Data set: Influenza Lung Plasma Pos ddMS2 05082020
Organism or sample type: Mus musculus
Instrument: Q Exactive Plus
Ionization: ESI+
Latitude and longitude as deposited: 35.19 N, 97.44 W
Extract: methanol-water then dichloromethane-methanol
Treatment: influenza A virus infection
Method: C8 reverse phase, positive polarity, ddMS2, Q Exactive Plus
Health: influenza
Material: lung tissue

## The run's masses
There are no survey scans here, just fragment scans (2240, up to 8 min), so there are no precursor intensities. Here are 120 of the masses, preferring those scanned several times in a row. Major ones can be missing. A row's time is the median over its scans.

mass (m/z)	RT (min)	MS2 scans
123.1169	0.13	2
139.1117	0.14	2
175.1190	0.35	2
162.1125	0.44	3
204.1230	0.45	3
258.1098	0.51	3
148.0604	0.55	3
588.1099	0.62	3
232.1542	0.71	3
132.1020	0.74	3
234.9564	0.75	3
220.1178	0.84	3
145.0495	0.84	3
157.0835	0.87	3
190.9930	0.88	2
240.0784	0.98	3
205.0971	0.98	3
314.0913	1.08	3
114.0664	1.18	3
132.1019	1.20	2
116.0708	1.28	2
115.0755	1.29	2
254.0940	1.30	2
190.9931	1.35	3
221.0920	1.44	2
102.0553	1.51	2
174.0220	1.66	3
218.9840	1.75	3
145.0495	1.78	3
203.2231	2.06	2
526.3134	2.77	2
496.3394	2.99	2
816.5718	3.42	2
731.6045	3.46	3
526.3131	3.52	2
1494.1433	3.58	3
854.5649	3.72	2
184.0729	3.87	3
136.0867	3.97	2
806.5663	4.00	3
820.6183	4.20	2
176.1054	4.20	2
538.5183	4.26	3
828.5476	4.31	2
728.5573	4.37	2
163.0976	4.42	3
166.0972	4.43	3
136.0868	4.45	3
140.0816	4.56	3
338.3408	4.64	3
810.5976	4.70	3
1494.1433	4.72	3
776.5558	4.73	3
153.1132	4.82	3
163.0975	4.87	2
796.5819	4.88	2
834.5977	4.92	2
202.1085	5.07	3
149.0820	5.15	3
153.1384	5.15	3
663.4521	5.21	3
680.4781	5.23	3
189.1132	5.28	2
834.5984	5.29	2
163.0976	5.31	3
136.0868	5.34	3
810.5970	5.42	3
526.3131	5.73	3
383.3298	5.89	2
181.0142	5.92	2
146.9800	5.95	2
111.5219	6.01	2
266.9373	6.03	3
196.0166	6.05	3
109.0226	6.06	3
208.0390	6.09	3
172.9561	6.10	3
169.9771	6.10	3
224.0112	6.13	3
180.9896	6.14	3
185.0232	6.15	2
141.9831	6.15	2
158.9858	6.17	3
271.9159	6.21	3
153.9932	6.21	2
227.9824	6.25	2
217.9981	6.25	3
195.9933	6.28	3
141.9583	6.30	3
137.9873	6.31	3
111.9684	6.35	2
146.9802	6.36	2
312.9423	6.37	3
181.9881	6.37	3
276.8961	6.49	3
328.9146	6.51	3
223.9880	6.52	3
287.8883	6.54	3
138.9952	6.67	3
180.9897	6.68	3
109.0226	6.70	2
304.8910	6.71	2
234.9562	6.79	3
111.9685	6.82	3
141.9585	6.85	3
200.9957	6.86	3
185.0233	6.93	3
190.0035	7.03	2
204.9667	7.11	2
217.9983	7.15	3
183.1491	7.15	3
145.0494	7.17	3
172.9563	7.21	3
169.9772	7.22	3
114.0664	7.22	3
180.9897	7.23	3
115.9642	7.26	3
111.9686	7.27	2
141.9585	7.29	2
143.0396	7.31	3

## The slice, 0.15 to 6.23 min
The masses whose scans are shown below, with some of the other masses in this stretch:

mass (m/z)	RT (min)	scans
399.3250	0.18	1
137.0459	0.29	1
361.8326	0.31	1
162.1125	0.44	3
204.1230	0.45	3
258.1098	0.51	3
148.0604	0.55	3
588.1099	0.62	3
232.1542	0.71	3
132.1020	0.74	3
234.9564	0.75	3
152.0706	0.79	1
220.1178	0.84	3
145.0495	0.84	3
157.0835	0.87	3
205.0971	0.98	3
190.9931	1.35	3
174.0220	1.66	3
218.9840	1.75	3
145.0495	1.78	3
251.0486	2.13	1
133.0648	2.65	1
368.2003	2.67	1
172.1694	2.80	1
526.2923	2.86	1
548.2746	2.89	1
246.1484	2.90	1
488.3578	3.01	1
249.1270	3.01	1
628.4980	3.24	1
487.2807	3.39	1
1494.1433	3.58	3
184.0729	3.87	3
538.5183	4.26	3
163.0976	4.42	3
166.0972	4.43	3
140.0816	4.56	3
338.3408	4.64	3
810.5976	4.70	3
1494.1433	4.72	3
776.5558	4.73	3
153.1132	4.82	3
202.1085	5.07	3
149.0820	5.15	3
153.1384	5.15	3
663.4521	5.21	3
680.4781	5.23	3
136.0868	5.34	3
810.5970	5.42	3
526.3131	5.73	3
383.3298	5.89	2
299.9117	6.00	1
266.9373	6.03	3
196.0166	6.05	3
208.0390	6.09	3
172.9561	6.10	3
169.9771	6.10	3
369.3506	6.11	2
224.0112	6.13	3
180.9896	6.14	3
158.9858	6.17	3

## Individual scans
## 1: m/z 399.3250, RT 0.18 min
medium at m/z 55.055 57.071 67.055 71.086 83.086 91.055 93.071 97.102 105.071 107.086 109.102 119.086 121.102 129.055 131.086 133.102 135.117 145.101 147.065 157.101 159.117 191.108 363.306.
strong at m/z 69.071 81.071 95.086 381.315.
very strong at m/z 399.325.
Ion formula C27H43O2+; adduct and structure open.
Fragment ions: 55.055 = C4H7+; 57.071 = C4H9+; 67.055 = C5H7+; 69.071 = C5H9+; 71.086 = C5H11+; 81.071 = C6H9+; 83.086 = C6H11+; 91.055 = C7H7+; 93.071 = C7H9+; 95.086 = C7H11+; 97.102 = C7H13+; 105.071 = C8H9+; 107.086 = C8H11+; 109.102 = C8H13+; 119.086 = C9H11+; 121.102 = C9H13+; 131.086 = C10H11+; 133.102 = C10H13+; 135.117 = C10H15+; 145.101 = C11H13+; 157.101 = C12H13+; 159.117 = C12H15+; 191.108 = C12H15O2+; 363.306 = C27H39+ (2 H2O lost); 399.325 = C27H43O2+ (precursor)
Ranked candidates for C27H46O4 [M+H-2H2O]+: 0.06 CC(CCCC(C)(C)O)C1CCC2C3CC(=O)C4(O)CC(O)CCC4(C)C3CCC12C; 0.05 CC(CCCC(C)(C)O)C1CCC2C3CC(=O)C4C(O)C(O)CCC4(C)C3CCC12C; 0.89 something else

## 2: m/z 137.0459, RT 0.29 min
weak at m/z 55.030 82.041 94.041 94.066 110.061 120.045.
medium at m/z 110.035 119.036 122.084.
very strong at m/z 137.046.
C5H5N4O+; most likely C5H4N4O as [M+H]+. No structure assigned.
Fragment ions: 55.030 = C2H3N2+ (C3H2N2O lost); 82.041 = C3H4N3+ (C2HNO lost); 94.041 = C4H4N3+ (HNCO lost); 110.035 = C4H4N3O+ (HCN lost); 119.036 = C5H3N4+ (H2O lost); 137.046 = C5H5N4O+ (precursor)
Ranked candidates for C5H4N4O [M+H]+: 0.33 Hypoxanthine, Oc1ncnc2nc[nH]c12; 0.11 Allopurinol, Oc1ncnc2n[nH]cc12; 0.03 9-hydroxypurine, On1cnc2cncnc21; 0.53 something else

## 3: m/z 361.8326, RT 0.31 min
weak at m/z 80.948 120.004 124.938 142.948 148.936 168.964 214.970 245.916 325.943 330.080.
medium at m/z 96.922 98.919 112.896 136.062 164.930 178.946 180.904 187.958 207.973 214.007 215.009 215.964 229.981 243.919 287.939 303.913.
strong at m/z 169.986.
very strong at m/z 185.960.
Reads as inorganic or metal-containing ion.

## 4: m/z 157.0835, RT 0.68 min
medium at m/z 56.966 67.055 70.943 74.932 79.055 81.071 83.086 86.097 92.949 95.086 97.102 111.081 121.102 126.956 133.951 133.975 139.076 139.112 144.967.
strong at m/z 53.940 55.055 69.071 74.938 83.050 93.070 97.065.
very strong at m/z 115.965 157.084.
By mass alone: 83.050 C5H7O+. No confident formula. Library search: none.

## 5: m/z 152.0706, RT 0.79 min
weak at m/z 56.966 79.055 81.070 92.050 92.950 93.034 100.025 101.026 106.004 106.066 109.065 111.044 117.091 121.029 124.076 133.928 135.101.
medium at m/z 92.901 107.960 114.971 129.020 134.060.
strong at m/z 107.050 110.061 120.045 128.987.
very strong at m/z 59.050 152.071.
Ion formula C8H10NO2+; adduct and structure open.
Fragment ions: 59.050 = C3H7O+ (C5H3NO lost); 81.070 = C6H9+ (C2HNO2 lost); 106.066 = C7H8N+ (CH2O2 lost); 107.050 = C7H7O+ (CH3NO lost); 110.061 = C6H8NO+ (C2H2O lost); 120.045 = C7H6NO+ (CH4O lost); 124.076 = C7H10NO+ (CO lost); 134.060 = C8H8NO+ (H2O lost); 152.071 = C8H10NO2+ (precursor)

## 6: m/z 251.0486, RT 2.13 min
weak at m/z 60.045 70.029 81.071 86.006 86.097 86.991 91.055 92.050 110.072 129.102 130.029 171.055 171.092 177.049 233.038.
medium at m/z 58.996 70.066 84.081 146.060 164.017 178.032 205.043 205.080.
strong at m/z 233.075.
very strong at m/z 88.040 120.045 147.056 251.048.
C11H11N2O3S+; most likely C11H10N2O3S as [M+H]+. No structure assigned.
Fragment ions: 58.996 = C2H3S+; 86.991 = C3H3OS+; 88.040 = C3H6NO2+; 92.050 = C6H6N+; 120.045 = C7H6NO+; 146.060 = C9H8NO+; 147.056 = C8H7N2O+; 164.017 = C8H6NOS+ (C3H5NO2 lost); 177.049 = C9H9N2S+ (C2H2O3 lost); 178.032 = C9H8NOS+ (C2H3NO2 lost); 205.043 = C10H9N2OS+ (CH2O2 lost); 251.048 = C11H11N2O3S+ (precursor)
Ranked candidates for C11H10N2O3S [M+H]+: 0.26 O=C(O)C1CSC2(N1)C(=O)Nc1ccccc12; 0.09 O=C(O)C1CSC2Nc3ccccc3C(=O)N21 (in silico); 0.65 something else

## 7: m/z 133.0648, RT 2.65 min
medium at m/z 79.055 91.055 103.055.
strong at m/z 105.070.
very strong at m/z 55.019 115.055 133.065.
Putatively cinnamaldehyde (C9H8O, [M+H]+): O=CC=Cc1ccccc1 A positional isomer or stereoisomer could give the same spectrum.
Fragment ions: 55.019 = C3H3O+ (C6H6 lost); 79.055 = C6H7+ from *c1ccccc1; 91.055 = C7H7+ benzyl/tropylium; 103.055 = C8H7+ (CH2O lost); 105.070 = C8H9+ (CO lost); 115.055 = C9H7+ (H2O lost); 133.065 = C9H9O+ (precursor)

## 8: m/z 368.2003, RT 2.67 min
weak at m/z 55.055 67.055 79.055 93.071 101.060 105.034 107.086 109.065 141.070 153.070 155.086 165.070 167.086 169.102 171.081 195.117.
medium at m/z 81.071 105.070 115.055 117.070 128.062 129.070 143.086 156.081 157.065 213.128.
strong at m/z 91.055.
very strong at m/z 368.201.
Best ion formula, uncertain: C26H26NO+.
Fragment ions: 55.055 = C4H7+; 67.055 = C5H7+; 79.055 = C6H7+; 81.071 = C6H9+; 91.055 = C7H7+; 93.071 = C7H9+; 105.034 = C7H5O+; 105.070 = C8H9+; 107.086 = C8H11+; 109.065 = C7H9O+; 115.055 = C9H7+; 117.070 = C9H9+; 128.062 = C10H8+•; 129.070 = C10H9+; 141.070 = C11H9+; 143.086 = C11H11+; 153.070 = C12H9+; 155.086 = C12H11+; 156.081 = C11H10N+; 157.065 = C11H9O+; 165.070 = C13H9+; 167.086 = C13H11+; 169.102 = C13H13+; 171.081 = C12H11O+; 195.117 = C15H15+; 213.128 = C15H17O+; 368.201 = C26H26NO+ (precursor)

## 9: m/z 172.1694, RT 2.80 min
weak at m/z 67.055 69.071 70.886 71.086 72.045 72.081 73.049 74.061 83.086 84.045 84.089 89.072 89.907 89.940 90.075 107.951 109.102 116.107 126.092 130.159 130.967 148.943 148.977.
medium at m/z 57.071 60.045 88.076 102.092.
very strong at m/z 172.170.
C10H22NO+; most likely C10H21NO as [M+H]+. No structure assigned.
Fragment ions: 57.071 = C4H9+; 60.045 = C2H6NO+; 67.055 = C5H7+; 69.071 = C5H9+; 71.086 = C5H11+; 72.045 = C3H6NO+; 72.081 = C4H10N+; 74.061 = C3H8NO+ (C7H14 lost); 83.086 = C6H11+ (C4H11NO lost); 88.076 = C4H10NO+ (C6H12 lost); 102.092 = C5H12NO+ (C5H10 lost); 109.102 = C8H13+; 116.107 = C6H14NO+ (C4H8 lost); 130.159 = C8H20N+ (C2H2O lost); 172.170 = C10H22NO+ (precursor)
Ranked candidates for C10H21NO [M+H]+: 0.21 Decanamide, CCCCCCCCCC(N)=O; 0.79 something else

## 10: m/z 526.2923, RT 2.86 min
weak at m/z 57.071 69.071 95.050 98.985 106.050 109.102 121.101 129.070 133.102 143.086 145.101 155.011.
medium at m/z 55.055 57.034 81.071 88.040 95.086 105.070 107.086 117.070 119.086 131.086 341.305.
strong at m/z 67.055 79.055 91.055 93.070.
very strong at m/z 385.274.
[M+H]+ of LPE 22:6, C27H44NO7P (rule-based lipid annotation). The chain is known only by its carbons and double bonds.
Fragment ions: 55.055 = C4H7+; 57.034 = C3H5O+; 67.055 = C5H7+; 69.071 = C5H9+; 79.055 = C6H7+; 81.071 = C6H9+; 88.040 = C3H6NO2+; 91.055 = C7H7+; 93.070 = C7H9+; 95.050 = C6H7O+; 95.086 = C7H11+; 98.985 = H4O4P+; 105.070 = C8H9+; 107.086 = C8H11+; 117.070 = C9H9+; 119.086 = C9H11+; 131.086 = C10H11+; 133.102 = C10H13+; 341.305 = C21H41O3+

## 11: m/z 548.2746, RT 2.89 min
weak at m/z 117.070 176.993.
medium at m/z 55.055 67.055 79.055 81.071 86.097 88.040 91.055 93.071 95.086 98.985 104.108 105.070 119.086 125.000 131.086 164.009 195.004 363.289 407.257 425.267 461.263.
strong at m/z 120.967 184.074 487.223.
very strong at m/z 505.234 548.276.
Appears at about the same time as scan 10, and the two masses fit one molecule, C27H44NO7P, as [M+H]+ there and [M+Na]+ here. So this ion is probably C27H44NNaO7P+.
Fragment ions: 55.055 = C4H7+; 67.055 = C5H7+; 79.055 = C6H7+; 81.071 = C6H9+; 86.097 = C5H12N+; 88.040 = C3H6NO2+; 91.055 = C7H7+; 93.071 = C7H9+; 95.086 = C7H11+; 104.108 = C5H14NO+; 105.070 = C8H9+; 117.070 = C9H9+; 119.086 = C9H11+; 131.086 = C10H11+; 164.009 = C2H8NNaO4P+; 176.993 = C3H7NaO5P+; 195.004 = C3H9NaO6P+; 407.257 = C25H36NaO3+; 487.223 = C25H37NaO6P+ (C2H7NO lost); 505.234 = C25H39NaO7P+ (C2H5N lost); 548.276 = C27H44NNaO7P+ (precursor)

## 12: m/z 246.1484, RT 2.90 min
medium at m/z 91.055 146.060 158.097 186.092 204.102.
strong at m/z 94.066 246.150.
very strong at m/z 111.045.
C15H20NO2+; most likely C15H19NO2 as [M+H]+. No structure assigned.
Fragment ions: 91.055 = C7H7+; 94.066 = C6H8N+; 111.045 = C6H7O2+; 146.060 = C9H8NO+; 158.097 = C11H12N+ (C4H8O2 lost); 186.092 = C12H12NO+ (C3H8O lost); 204.102 = C12H14NO2+ (C3H6 lost); 246.150 = C15H20NO2+ (precursor)

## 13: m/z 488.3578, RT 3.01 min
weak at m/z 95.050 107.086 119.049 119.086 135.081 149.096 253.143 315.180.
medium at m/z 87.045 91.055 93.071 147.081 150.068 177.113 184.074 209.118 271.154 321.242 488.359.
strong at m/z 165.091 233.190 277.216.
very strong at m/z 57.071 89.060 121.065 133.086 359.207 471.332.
[M+NH4]+ of C26H46O7, probably CC(C)(C)CC(C)(C)c1ccc(OCCOCCOCCOCCOCCOCCO)cc1.
Fragment ions: 57.071 = C4H9+ from *C(C)(C)C; 87.045 = C4H7O2+; 91.055 = C7H7+; 93.071 = C7H9+; 95.050 = C6H7O+; 119.086 = C9H11+; 121.065 = C8H9O+; 147.081 = C10H11O+; 149.096 = C10H13O+; 165.091 = C10H13O2+; 209.118 = C12H17O3+; 233.190 = C16H25O+ from *CCOc1ccc(C(C)(C)CC(C)(C)C)cc1; 271.154 = C14H23O5+; 359.207 = C18H31O7+ from *c1ccc(OCCOCCOCCOCCOCCOCCO)cc1; 471.332 = C26H47O7+ (NH3 lost); 488.359 = C26H50NO7+ (precursor)
Ranked candidates for C26H46O7 [M+NH4]+: 0.78 CC(C)(C)CC(C)(C)c1ccc(OCCOCCOCCOCCOCCOCCO)cc1; 0.22 something else

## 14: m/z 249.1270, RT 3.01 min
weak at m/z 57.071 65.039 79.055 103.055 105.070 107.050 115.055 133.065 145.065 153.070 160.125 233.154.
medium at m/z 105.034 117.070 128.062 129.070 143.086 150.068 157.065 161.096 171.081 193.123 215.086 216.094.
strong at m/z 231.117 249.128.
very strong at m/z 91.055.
Ion formula C18H17O+; adduct and structure open.
Fragment ions: 57.071 = C4H9+; 91.055 = C7H7+; 105.034 = C7H5O+; 115.055 = C9H7+; 117.070 = C9H9+; 128.062 = C10H8+•; 129.070 = C10H9+; 143.086 = C11H11+; 153.070 = C12H9+ (C6H8O lost); 157.065 = C11H9O+ (C7H8 lost); 161.096 = C11H13O+ (C7H4 lost); 171.081 = C12H11O+ (C6H6 lost); 215.086 = C17H11+; 216.094 = C17H12+•; 231.117 = C18H15+ (H2O lost); 249.128 = C18H17O+ (precursor)

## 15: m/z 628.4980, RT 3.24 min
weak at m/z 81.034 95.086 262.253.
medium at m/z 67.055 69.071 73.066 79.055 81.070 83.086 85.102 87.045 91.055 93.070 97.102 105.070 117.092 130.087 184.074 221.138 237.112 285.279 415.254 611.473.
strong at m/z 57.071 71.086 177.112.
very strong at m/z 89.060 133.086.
Ion formula C32H70NO10+; adduct and structure open.
Fragment ions: 57.071 = C4H9+; 67.055 = C5H7+; 69.071 = C5H9+; 71.086 = C5H11+; 73.066 = C4H9O+; 79.055 = C6H7+; 81.034 = C5H5O+; 81.070 = C6H9+; 83.086 = C6H11+; 85.102 = C6H13+; 87.045 = C4H7O2+; 89.060 = C4H9O2+; 91.055 = C7H7+; 93.070 = C7H9+; 95.086 = C7H11+; 97.102 = C7H13+; 105.070 = C8H9+; 117.092 = C6H13O2+; 133.086 = C6H13O3+; 177.112 = C8H17O4+; 221.138 = C10H21O5+; 237.112 = C13H17O4+; 262.253 = C18H32N+; 285.279 = C18H37O2+; 415.254 = C18H39O10+; 611.473 = C32H67O10+ (NH3 lost)

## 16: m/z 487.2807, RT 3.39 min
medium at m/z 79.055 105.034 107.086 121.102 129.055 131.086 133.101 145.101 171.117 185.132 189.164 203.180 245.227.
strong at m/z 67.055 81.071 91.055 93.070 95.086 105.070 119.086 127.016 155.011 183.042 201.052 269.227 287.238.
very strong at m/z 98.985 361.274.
C25H44O7P+; most likely C25H43O7P as [M+H]+. No structure assigned.
Fragment ions: 67.055 = C5H7+; 79.055 = C6H7+; 81.071 = C6H9+; 91.055 = C7H7+; 93.070 = C7H9+; 95.086 = C7H11+; 98.985 = H4O4P+; 105.034 = C7H5O+; 105.070 = C8H9+; 107.086 = C8H11+; 119.086 = C9H11+; 121.102 = C9H13+; 127.016 = C2H8O4P+; 129.055 = C6H9O3+; 131.086 = C10H11+; 133.101 = C10H13+; 145.101 = C11H13+; 155.011 = C3H8O5P+; 171.117 = C13H15+; 183.042 = C5H12O5P+; 185.132 = C14H17+; 189.164 = C14H21+; 201.052 = C5H14O6P+; 203.180 = C15H23+; 245.227 = C18H29+; 269.227 = C20H29+; 287.238 = C20H31O+; 361.274 = C23H37O3+
Ranked candidates for C25H43O7P [M+H]+: 0.17 CCCCCC=CCC=CCC=CCC=CCCCC(=O)OCC(O)COP(=O)(O)OCC (in silico); 0.04 CCCCCC=CCC=CCC=CCC=CCCCC(=O)OC(CO)COP(=O)(O)OCC (in silico); 0.79 something else

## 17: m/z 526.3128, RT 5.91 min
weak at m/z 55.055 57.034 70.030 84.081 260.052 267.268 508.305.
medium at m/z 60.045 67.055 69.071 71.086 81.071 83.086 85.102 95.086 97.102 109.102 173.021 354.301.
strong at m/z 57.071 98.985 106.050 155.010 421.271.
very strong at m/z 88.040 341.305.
[M+H]+ of LPS 18:0, C24H48NO9P.
Fragment ions: 57.034 = C3H5O+; 57.071 = C4H9+; 60.045 = C2H6NO+; 67.055 = C5H7+; 69.071 = C5H9+; 70.030 = C3H4NO+; 71.086 = C5H11+; 81.071 = C6H9+; 83.086 = C6H11+; 85.102 = C6H13+; 88.040 = C3H6NO2+; 95.086 = C7H11+; 97.102 = C7H13+; 98.985 = H4O4P+; 106.050 = C3H8NO3+; 109.102 = C8H13+; 155.010 = C3H8O5P+; 173.021 = C3H10O6P+; 341.305 = C21H41O3+; 354.301 = C21H40NO3+; 421.271 = C21H42O6P+

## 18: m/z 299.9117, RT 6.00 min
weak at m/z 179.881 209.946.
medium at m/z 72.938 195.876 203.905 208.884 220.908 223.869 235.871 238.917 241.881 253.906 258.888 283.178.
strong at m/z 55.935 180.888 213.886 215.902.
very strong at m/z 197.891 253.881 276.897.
Reads as inorganic or metal-containing ion.

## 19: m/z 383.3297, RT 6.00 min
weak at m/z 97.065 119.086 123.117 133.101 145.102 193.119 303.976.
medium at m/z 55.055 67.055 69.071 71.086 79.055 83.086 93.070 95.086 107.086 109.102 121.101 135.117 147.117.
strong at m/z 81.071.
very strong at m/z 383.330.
Ion formula C27H43O+; adduct and structure open.
Fragment ions: 55.055 = C4H7+; 67.055 = C5H7+; 69.071 = C5H9+; 71.086 = C5H11+; 79.055 = C6H7+; 81.071 = C6H9+; 83.086 = C6H11+; 93.070 = C7H9+; 95.086 = C7H11+; 97.065 = C6H9O+; 107.086 = C8H11+; 109.102 = C8H13+; 119.086 = C9H11+; 121.101 = C9H13+; 123.117 = C9H15+; 133.101 = C10H13+; 135.117 = C10H15+; 145.102 = C11H13+; 147.117 = C11H15+; 383.330 = C27H43O+ (precursor)
Ranked candidates for C27H42O [M+H]+: 0.15 CC(C)CCCC(C)C1CCC2C3CCC4=CC(=O)C=CC4(C)C3CCC12C; 0.11 3,5-cholestadien-7-one, CC(C)CCCC(C)C1CCC2C3C(=O)C=C4C=CCCC4(C)C3CCC12C; 0.74 something else

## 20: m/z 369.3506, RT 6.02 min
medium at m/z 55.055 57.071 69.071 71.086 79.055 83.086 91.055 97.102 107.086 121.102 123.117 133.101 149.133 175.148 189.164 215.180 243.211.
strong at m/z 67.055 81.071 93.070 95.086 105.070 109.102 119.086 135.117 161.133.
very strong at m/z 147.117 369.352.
Ion formula C27H45+; adduct and structure open. Class: Steroids and steroid derivatives.
Fragment ions: 55.055 = C4H7+; 57.071 = C4H9+; 67.055 = C5H7+; 69.071 = C5H9+; 71.086 = C5H11+; 79.055 = C6H7+; 81.071 = C6H9+; 83.086 = C6H11+; 91.055 = C7H7+; 93.070 = C7H9+; 95.086 = C7H11+; 97.102 = C7H13+; 105.070 = C8H9+; 107.086 = C8H11+; 109.102 = C8H13+; 119.086 = C9H11+; 121.102 = C9H13+; 123.117 = C9H15+; 133.101 = C10H13+; 135.117 = C10H15+; 147.117 = C11H15+; 149.133 = C11H17+; 161.133 = C12H17+; 175.148 = C13H19+; 189.164 = C14H21+; 215.180 = C16H23+; 243.211 = C18H27+; 369.352 = C27H45+ (precursor)

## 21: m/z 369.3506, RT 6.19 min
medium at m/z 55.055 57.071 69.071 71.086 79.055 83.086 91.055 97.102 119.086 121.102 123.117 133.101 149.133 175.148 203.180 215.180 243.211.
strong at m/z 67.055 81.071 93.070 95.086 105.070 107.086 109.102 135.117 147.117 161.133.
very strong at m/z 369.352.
Ion formula C27H45+; adduct and structure open.
Fragment ions: 55.055 = C4H7+; 57.071 = C4H9+; 67.055 = C5H7+; 69.071 = C5H9+; 71.086 = C5H11+; 79.055 = C6H7+; 81.071 = C6H9+; 83.086 = C6H11+; 91.055 = C7H7+; 93.070 = C7H9+; 95.086 = C7H11+; 97.102 = C7H13+; 105.070 = C8H9+; 107.086 = C8H11+; 109.102 = C8H13+; 119.086 = C9H11+; 121.102 = C9H13+; 123.117 = C9H15+; 133.101 = C10H13+; 135.117 = C10H15+; 147.117 = C11H15+; 149.133 = C11H17+; 161.133 = C12H17+; 175.148 = C13H19+; 203.180 = C15H23+; 215.180 = C16H23+; 243.211 = C18H27+; 369.352 = C27H45+ (precursor)

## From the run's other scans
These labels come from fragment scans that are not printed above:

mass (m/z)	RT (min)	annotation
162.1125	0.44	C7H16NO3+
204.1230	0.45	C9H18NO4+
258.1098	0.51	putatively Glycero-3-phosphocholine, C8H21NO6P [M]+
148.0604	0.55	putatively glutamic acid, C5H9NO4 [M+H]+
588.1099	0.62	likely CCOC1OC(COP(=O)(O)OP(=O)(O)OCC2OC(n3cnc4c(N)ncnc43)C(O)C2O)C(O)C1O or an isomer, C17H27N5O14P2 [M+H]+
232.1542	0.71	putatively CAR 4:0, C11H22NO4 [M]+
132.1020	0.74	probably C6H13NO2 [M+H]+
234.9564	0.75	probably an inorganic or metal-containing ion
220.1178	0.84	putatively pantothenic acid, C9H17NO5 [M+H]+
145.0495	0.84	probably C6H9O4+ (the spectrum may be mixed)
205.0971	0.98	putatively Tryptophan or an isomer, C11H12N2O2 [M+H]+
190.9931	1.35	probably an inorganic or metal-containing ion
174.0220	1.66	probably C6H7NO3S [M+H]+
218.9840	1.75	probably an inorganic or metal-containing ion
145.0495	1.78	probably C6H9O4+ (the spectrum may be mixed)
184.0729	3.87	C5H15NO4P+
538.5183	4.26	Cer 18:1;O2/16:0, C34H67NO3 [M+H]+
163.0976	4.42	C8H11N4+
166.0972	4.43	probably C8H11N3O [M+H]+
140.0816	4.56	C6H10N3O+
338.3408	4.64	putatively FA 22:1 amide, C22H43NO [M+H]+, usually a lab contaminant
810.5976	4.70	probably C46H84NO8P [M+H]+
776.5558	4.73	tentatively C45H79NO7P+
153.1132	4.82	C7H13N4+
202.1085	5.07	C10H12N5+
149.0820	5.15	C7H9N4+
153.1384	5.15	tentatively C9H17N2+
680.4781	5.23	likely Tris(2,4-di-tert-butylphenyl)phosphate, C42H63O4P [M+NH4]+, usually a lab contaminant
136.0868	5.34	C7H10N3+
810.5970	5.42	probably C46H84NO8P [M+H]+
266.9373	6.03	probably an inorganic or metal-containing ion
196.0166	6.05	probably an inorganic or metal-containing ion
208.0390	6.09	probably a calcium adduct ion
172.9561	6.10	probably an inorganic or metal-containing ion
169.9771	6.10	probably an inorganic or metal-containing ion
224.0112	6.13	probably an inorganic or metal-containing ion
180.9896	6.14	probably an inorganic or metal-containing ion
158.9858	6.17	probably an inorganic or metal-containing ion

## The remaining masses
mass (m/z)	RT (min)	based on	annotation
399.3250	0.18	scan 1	C27H43O2+
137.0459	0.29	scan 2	probably C5H4N4O [M+H]+
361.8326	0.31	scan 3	probably an inorganic or metal-containing ion
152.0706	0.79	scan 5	C8H10NO2+
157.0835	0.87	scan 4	unlabelled
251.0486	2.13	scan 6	probably C11H10N2O3S [M+H]+
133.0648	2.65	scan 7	putatively cinnamaldehyde, C9H8O [M+H]+
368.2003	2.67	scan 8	tentatively C26H26NO+
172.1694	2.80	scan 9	probably C10H21NO [M+H]+
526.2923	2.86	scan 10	LPE 22:6, C27H44NO7P [M+H]+
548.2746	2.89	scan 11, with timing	probably [M+Na]+ of the molecule that gives 526.2923 (LPE 22:6)
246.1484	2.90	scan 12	probably C15H19NO2 [M+H]+
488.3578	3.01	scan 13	likely CC(C)(C)CC(C)(C)c1ccc(OCCOCCOCCOCCOCCOCCO)cc1, C26H46O7 [M+NH4]+, usually a lab contaminant
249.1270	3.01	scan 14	C18H17O+
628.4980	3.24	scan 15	C32H70NO10+
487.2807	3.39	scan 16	probably C25H43O7P [M+H]+
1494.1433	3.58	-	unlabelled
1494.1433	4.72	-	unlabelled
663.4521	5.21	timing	probably [M+H]+ of the molecule that gives 680.4781 (likely Tris(2,4-di-tert-butylphenyl)phosphate), usually a lab contaminant
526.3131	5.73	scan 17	LPS 18:0, C24H48NO9P [M+H]+
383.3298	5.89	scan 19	C27H43O+
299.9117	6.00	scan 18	probably an inorganic or metal-containing ion
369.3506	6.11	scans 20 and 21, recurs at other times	C27H45+ (perhaps background, or a peak's tail)

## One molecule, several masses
- At 2.86 min, 2 masses probably come from one molecule, LPE 22:6 (C27H44NO7P): 526.2923 [M+H]+ and 548.2746 [M+Na]+.
- At 5.23 min, 2 masses probably come from one molecule, likely Tris(2,4-di-tert-butylphenyl)phosphate (C42H63O4P), usually a lab contaminant: 680.4781 [M+NH4]+ and 663.4521 [M+H]+.